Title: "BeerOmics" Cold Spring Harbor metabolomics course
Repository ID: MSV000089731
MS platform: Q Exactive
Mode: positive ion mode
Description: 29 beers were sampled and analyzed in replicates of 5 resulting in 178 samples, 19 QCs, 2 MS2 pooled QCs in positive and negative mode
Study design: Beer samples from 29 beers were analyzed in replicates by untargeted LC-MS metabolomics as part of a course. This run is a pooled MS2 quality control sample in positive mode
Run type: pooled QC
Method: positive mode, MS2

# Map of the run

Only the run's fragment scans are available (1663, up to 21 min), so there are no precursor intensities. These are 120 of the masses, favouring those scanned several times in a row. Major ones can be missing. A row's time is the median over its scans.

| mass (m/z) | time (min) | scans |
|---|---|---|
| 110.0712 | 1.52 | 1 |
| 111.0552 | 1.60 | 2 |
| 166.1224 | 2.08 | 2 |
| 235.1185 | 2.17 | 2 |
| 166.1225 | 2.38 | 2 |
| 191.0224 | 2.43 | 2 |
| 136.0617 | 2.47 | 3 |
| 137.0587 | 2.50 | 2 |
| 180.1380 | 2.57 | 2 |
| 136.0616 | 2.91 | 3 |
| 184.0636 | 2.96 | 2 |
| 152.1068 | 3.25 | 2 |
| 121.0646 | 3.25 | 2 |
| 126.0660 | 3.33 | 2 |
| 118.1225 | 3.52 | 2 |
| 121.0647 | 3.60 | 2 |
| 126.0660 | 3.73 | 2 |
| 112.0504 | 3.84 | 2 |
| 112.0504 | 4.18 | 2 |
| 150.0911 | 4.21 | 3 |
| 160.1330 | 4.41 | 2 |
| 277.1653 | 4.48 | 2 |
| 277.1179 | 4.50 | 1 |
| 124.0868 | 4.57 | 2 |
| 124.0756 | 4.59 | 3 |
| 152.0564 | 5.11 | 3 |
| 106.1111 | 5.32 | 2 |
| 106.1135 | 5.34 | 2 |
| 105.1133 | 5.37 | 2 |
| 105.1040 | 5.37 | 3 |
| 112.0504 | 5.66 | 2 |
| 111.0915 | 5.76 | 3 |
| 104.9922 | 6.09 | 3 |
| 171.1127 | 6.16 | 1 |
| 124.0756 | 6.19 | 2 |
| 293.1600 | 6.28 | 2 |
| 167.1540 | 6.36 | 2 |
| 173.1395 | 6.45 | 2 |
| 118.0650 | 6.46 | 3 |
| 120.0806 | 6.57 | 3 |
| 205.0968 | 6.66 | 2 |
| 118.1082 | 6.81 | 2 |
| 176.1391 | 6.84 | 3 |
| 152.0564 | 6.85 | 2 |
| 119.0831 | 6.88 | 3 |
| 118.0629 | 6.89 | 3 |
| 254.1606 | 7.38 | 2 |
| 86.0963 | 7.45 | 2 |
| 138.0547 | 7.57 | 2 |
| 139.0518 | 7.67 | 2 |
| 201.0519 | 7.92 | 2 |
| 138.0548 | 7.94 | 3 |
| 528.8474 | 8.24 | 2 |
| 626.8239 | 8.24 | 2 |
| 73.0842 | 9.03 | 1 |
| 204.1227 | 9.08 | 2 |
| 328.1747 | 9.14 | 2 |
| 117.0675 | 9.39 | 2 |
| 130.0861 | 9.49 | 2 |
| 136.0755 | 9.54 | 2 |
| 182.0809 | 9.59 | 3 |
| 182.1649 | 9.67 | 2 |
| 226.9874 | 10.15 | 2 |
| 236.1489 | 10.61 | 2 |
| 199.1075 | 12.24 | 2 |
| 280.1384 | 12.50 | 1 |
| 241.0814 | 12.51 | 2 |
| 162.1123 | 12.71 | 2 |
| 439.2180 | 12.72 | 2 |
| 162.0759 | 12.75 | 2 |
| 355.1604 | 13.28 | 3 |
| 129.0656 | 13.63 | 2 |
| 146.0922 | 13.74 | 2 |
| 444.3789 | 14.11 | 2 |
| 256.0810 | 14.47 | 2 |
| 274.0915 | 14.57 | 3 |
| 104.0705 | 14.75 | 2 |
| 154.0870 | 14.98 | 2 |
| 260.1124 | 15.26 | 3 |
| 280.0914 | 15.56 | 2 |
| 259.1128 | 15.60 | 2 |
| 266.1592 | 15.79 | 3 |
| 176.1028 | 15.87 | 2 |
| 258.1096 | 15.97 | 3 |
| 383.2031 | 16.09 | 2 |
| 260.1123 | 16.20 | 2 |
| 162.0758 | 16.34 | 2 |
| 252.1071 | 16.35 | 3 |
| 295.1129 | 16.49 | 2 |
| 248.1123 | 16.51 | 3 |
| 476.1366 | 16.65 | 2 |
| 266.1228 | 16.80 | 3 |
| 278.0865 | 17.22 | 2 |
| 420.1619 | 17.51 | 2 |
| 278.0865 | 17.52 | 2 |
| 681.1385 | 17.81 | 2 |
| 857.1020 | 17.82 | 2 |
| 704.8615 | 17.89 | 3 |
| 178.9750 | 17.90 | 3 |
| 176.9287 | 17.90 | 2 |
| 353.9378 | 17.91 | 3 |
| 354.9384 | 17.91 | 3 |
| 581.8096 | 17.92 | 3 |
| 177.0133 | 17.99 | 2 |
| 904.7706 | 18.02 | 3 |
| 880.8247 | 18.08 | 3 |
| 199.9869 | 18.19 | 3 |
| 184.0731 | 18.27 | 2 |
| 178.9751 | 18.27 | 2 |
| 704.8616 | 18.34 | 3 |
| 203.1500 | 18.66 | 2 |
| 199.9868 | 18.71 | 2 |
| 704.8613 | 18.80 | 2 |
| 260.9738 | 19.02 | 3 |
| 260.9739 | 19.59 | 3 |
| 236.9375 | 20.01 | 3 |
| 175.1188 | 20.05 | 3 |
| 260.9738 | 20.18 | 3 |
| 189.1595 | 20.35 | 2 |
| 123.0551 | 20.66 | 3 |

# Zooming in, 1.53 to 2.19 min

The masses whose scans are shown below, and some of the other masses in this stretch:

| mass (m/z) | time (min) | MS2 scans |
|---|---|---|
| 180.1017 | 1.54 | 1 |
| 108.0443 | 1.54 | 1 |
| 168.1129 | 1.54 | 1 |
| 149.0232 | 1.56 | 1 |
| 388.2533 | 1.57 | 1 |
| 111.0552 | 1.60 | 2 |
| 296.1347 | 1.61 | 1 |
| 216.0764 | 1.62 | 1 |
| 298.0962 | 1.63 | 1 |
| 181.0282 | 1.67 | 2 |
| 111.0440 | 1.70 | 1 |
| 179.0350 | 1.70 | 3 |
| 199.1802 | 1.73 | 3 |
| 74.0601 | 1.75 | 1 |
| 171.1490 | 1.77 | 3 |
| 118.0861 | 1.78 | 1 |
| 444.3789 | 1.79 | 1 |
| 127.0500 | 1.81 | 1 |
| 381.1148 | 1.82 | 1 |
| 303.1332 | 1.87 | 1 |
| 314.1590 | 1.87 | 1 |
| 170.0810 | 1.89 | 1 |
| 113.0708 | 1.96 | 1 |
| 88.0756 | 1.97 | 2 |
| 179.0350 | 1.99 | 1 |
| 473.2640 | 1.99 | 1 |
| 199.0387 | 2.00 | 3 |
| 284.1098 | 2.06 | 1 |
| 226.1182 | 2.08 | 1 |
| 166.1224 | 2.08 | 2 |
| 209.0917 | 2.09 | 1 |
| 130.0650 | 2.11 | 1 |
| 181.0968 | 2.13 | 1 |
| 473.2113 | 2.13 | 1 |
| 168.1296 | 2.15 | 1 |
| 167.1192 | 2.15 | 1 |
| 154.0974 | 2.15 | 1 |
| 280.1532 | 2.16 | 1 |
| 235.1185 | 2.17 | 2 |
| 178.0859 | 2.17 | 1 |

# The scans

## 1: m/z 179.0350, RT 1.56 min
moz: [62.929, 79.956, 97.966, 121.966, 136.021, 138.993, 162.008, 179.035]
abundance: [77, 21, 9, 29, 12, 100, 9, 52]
Likely inorganic or metal-containing ion. (p = 0.80)

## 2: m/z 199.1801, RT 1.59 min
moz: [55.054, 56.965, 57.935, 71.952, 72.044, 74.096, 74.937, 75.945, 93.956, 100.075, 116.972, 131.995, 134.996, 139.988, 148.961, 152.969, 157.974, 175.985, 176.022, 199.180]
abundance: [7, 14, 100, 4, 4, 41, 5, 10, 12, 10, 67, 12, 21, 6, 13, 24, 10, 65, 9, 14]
Best ion formula, uncertain: C11H23N2O+. This spectrum alone may not be enough to confirm it. Much of the strong signal is not assigned to this ion.

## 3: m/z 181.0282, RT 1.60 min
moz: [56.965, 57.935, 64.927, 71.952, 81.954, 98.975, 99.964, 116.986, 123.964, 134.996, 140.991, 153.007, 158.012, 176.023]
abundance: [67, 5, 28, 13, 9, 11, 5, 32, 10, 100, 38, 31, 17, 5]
Likely calcium adduct ion: CaC6H9N2O2+. (p = 0.56)

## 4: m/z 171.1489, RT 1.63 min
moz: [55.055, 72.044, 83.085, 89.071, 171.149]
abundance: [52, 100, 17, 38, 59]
Ion C9H19N2O+, likely [M+H]+ of C9H18N2O; structure open. (p = 0.98).
Possible structures for C9H18N2O [M+H]+ (probability):
  0.26 3-Cyclohexyl-1,1-dimethylurea, CN(C)C(=O)NC1CCCCC1
  0.74 something else
Peak formulas, by exact mass:
  55.055 C4H7+
  72.044 C3H6NO+ (loss of C6H13N)
  83.085 C6H11+ (loss of C3H8N2O)
  89.071 C3H9N2O+ (loss of C6H10)
  171.149 C9H19N2O+ (precursor)

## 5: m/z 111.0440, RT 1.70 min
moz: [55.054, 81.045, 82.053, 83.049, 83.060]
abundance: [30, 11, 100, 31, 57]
Best ion formula, uncertain: C6H7O2+.

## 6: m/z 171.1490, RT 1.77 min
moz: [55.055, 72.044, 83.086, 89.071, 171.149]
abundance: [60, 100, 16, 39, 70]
Ion C9H19N2O+, likely [M+H]+ of C9H18N2O; structure open. (p = 0.98).
Possible structures for C9H18N2O [M+H]+ (probability):
  0.26 3-Cyclohexyl-1,1-dimethylurea, CN(C)C(=O)NC1CCCCC1
  0.74 something else
Peak formulas, by exact mass:
  55.055 C4H7+
  72.044 C3H6NO+ (loss of C6H13N)
  83.086 C6H11+ (loss of C3H8N2O)
  89.071 C3H9N2O+ (loss of C6H10)
  171.149 C9H19N2O+ (precursor)

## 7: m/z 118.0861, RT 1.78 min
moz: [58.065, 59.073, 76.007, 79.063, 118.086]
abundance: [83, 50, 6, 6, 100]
The ion is C5H12NO2+. (p = 1.00). Likely class: Carboxylic acids and derivatives.
Peak formulas, by exact mass:
  58.065 C3H8N+ (loss of C2H4O2)
  118.086 C5H12NO2+ (precursor)

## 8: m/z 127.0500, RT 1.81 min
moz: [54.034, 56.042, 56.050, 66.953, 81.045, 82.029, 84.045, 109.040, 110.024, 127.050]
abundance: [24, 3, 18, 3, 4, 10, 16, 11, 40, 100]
[M+H]+ of Thymine (C5H6N2O2); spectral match. Cc1c[nH]c(=O)[nH]c1=O. Compound class: Organoheterocyclic compounds > Diazines.
Peak formulas, by exact mass:
  54.034 C3H4N+ (loss of C2H3NO2)
  56.050 C3H6N+ (loss of C2HNO2)
  81.045 C4H5N2+ (loss of CH2O2)
  82.029 C4H4NO+ (loss of CH3NO)
  84.045 C4H6NO+ (loss of HNCO)
  109.040 C5H5N2O+ (loss of H2O)
  110.024 C5H4NO2+ (loss of NH3)
  127.050 C5H7N2O2+ (precursor)

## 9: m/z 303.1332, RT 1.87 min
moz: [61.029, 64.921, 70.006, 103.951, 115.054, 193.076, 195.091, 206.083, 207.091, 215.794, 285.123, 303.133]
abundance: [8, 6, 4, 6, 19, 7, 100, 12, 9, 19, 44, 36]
Tentatively Aspergillspin B, OCC(O)C(O)CC(O)c1nccc2c1[nH]c1ccccc12 (C16H18N2O4, [M+H]+). (p = 0.50).
Possible structures for C16H18N2O4 [M+H]+ (probability):
  0.50 Aspergillspin B, OCC(O)C(O)CC(O)c1nccc2c1[nH]c1ccccc12
  0.50 something else
Peak formulas, by exact mass:
  61.029 C2H5O2+
  115.054 C9H7+
  193.076 C13H9N2+
  195.091 C13H11N2+
  206.083 C14H10N2+•
  207.091 C14H11N2+
  285.123 C16H17N2O3+ (loss of H2O)
  303.133 C16H19N2O4+ (precursor)

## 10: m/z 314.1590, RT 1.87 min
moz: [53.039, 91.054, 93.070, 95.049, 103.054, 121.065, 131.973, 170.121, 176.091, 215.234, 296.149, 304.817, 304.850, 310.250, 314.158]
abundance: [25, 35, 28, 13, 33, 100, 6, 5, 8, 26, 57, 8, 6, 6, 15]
Best ion formula, uncertain: C15H24NO6+. (p = 0.87).
Peak formulas, by exact mass:
  53.039 C4H5+
  91.054 C7H7+
  93.070 C7H9+
  95.049 C6H7O+
  103.054 C8H7+
  121.065 C8H9O+
  176.091 C7H14NO4+
  296.149 C15H22NO5+ (loss of H2O)
  314.158 C15H24NO6+ (precursor)

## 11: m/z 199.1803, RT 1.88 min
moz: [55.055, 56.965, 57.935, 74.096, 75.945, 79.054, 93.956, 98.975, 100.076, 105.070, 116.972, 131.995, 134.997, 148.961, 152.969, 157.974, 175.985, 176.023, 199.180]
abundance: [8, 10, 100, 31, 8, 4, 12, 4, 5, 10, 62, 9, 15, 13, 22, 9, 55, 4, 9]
Best ion formula, uncertain: C11H23N2O+. This spectrum alone may not be enough to confirm it. Much of the strong signal is not assigned to this ion.

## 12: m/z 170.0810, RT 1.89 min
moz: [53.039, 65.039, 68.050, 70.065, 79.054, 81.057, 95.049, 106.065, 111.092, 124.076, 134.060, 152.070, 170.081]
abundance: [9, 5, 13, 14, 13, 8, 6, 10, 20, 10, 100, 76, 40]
Formula C8H11NO3, ion [M+H]+. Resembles pyridoxine (Cc1ncc(CO)c(CO)c1O) but not peak for peak; possibly an isomer. (Organoheterocyclic compounds > Pyridines and derivatives).
Peak formulas, by exact mass:
  79.054 C6H7+ (loss of C2H5NO3)
  95.049 C6H7O+ (loss of C2H5NO2)
  106.065 C7H8N+ (loss of CH2O2 + H2O)
  124.076 C7H10NO+ (loss of CH2O2)
  134.060 C8H8NO+ (loss of 2 H2O)
  152.070 C8H10NO2+ (loss of H2O)
  170.081 C8H12NO3+ (precursor)

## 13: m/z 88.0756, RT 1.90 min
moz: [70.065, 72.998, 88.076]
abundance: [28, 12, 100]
The ion is C4H10NO+. May be an in-source fragment. (p = 0.97).
Peak formulas, by exact mass:
  70.065 C4H8N+ (loss of H2O)
  88.076 C4H10NO+ (precursor)

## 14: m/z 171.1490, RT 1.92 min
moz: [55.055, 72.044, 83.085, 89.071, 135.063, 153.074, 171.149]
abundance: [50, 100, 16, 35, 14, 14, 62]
Tentatively 3-Cyclohexyl-1,1-dimethylurea, CN(C)C(=O)NC1CCCCC1 (C9H18N2O, [M+H]+). (p = 0.70).
Possible structures for C9H18N2O [M+H]+ (probability):
  0.70 3-Cyclohexyl-1,1-dimethylurea, CN(C)C(=O)NC1CCCCC1
  0.30 something else
Peak formulas, by exact mass:
  55.055 C4H7+
  72.044 C3H6NO+ (loss of C6H13N)
  83.085 C6H11+ (loss of C3H8N2O)
  89.071 C3H9N2O+ (loss of C6H10)
  171.149 C9H19N2O+ (precursor)

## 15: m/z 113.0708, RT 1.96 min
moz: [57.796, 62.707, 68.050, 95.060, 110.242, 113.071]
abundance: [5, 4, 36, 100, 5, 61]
Ion C5H9N2O+, likely [M+H]+ of C5H8N2O; structure open. (p = 0.94).
Peak formulas, by exact mass:
  68.050 C4H6N+ (loss of CH3NO)
  95.060 C5H7N2+ (loss of H2O)
  113.071 C5H9N2O+ (precursor)

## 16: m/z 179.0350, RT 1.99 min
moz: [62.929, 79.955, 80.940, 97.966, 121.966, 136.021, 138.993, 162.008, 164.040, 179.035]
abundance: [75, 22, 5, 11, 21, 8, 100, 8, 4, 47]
Likely inorganic or metal-containing ion. (p = 0.80)

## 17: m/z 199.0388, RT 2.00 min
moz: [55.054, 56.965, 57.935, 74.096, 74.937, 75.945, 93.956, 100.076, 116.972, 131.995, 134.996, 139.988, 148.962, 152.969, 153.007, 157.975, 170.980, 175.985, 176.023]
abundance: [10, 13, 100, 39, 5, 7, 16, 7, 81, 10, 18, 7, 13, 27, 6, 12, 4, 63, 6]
Likely inorganic or metal-containing ion. (p = 0.80)

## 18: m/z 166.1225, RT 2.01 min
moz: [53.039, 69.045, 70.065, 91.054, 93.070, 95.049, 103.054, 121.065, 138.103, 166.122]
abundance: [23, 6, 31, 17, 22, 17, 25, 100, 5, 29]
The ion is C10H16NO+. (p = 1.00).
Peak formulas, by exact mass:
  53.039 C4H5+
  70.065 C4H8N+ (loss of C6H8O)
  91.054 C7H7+ (loss of C3H9NO)
  93.070 C7H9+ (loss of C3H7NO)
  95.049 C6H7O+ (loss of C4H9N)
  103.054 C8H7+
  121.065 C8H9O+ (loss of C2H7N)
  166.122 C10H16NO+ (precursor)

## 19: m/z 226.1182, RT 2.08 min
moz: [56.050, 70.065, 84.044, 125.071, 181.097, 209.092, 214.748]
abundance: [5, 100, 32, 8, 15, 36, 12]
Ion C10H16N3O3+, likely [M+H]+ of C10H15N3O3; structure open. (p = 0.87). Likely class: Carboxylic acids and derivatives.
Possible structures for C10H15N3O3 [M+H]+ (probability):
  0.20 NC(=O)CCC1NC(=O)C2CCCN2C1=O (in silico)
  0.04 NC(=O)C1CCC(=O)N2CCCC2C(=O)N1
  0.03 NC(=O)C1CCCN1C(=O)C1CCC(=O)N1
  0.73 something else
Peak formulas, by exact mass:
  56.050 C3H6N+
  70.065 C4H8N+
  84.044 C4H6NO+
  125.071 C6H9N2O+
  181.097 C9H13N2O2+ (loss of CH3NO)
  209.092 C10H13N2O3+ (loss of NH3)

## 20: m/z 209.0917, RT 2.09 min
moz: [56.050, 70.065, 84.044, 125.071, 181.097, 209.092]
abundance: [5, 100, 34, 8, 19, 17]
Elutes with scan 19, and together they fit one molecule, C10H15N3O3, as [M+H]+ there and [M+H-NH3]+ here. The ion is then C10H13N2O3+.
Peak formulas, by exact mass:
  56.050 C3H6N+
  70.065 C4H8N+
  84.044 C4H6NO+
  125.071 C6H9N2O+ (loss of C4H4O2)
  181.097 C9H13N2O2+ (loss of CO)
  209.092 C10H13N2O3+ (precursor)

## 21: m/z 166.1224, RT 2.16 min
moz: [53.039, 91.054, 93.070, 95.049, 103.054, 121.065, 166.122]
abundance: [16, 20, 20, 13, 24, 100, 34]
The ion is C10H16NO+. (p = 1.00).
Peak formulas, by exact mass:
  53.039 C4H5+
  91.054 C7H7+ (loss of C3H9NO)
  93.070 C7H9+ (loss of C3H7NO)
  95.049 C6H7O+ (loss of C4H9N)
  103.054 C8H7+
  121.065 C8H9O+ (loss of C2H7N)
  166.122 C10H16NO+ (precursor)

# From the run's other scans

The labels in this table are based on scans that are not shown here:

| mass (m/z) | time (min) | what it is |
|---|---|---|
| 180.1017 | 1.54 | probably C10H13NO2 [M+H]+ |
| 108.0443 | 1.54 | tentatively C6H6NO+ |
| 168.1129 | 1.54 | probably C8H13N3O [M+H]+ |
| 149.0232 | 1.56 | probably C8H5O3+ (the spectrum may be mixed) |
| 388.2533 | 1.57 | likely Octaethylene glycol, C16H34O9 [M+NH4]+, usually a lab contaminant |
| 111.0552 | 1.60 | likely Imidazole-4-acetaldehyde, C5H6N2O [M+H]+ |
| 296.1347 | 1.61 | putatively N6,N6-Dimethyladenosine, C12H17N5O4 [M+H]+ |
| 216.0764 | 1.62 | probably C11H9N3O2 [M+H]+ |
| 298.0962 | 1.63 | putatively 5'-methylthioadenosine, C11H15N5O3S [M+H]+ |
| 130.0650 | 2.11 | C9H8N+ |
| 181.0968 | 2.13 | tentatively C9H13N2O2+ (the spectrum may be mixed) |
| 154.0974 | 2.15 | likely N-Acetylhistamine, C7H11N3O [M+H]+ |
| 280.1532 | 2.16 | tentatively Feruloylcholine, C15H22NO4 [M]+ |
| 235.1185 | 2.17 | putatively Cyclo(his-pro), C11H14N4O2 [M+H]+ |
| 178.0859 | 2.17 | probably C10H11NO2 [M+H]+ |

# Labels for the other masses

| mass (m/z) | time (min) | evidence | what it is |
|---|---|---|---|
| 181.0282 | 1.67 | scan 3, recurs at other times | probably a calcium adduct ion (perhaps background, or a peak's tail) |
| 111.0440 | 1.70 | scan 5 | tentatively C6H7O2+ |
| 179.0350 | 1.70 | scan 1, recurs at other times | probably an inorganic or metal-containing ion (perhaps background, or a peak's tail) |
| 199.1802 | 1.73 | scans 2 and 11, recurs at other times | tentatively C11H23N2O+ (the spectrum may be mixed) (perhaps background, or a peak's tail) |
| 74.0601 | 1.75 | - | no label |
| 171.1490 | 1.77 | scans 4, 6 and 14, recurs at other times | tentatively 3-Cyclohexyl-1,1-dimethylurea, C9H18N2O [M+H]+ (perhaps background, or a peak's tail) |
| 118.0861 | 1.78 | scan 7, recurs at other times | C5H12NO2+ (perhaps background, or a peak's tail) |
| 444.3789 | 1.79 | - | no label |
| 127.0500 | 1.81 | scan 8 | putatively Thymine, C5H6N2O2 [M+H]+ |
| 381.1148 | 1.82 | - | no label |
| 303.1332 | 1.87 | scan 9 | tentatively Aspergillspin B, C16H18N2O4 [M+H]+ |
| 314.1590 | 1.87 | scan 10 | tentatively C15H24NO6+ |
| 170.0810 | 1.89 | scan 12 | tentatively pyridoxine or an isomer, C8H11NO3 [M+H]+ |
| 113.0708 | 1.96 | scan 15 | probably C5H8N2O [M+H]+ |
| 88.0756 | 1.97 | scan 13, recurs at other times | probably C4H10NO+ (perhaps background, or a peak's tail) |
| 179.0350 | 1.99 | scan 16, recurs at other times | probably an inorganic or metal-containing ion (perhaps background, or a peak's tail) |
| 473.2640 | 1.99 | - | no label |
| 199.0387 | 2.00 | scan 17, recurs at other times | probably an inorganic or metal-containing ion (perhaps background, or a peak's tail) |
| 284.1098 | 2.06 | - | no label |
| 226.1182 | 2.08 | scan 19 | probably C10H15N3O3 [M+H]+ |
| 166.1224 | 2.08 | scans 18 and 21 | C10H16NO+ |
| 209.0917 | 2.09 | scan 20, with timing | probably [M+H-NH3]+ of the molecule that gives 226.1182 (C10H15N3O3) |
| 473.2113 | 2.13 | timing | probably [2M+Na]+ of the molecule that gives 226.1182 (C10H15N3O3) |
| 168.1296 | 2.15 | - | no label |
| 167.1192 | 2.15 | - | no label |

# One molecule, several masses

- At 2.08 min, 3 masses probably come from one molecule, C10H15N3O3: 226.1182 [M+H]+, 473.2113 [2M+Na]+ and 209.0917 [M+H-NH3]+.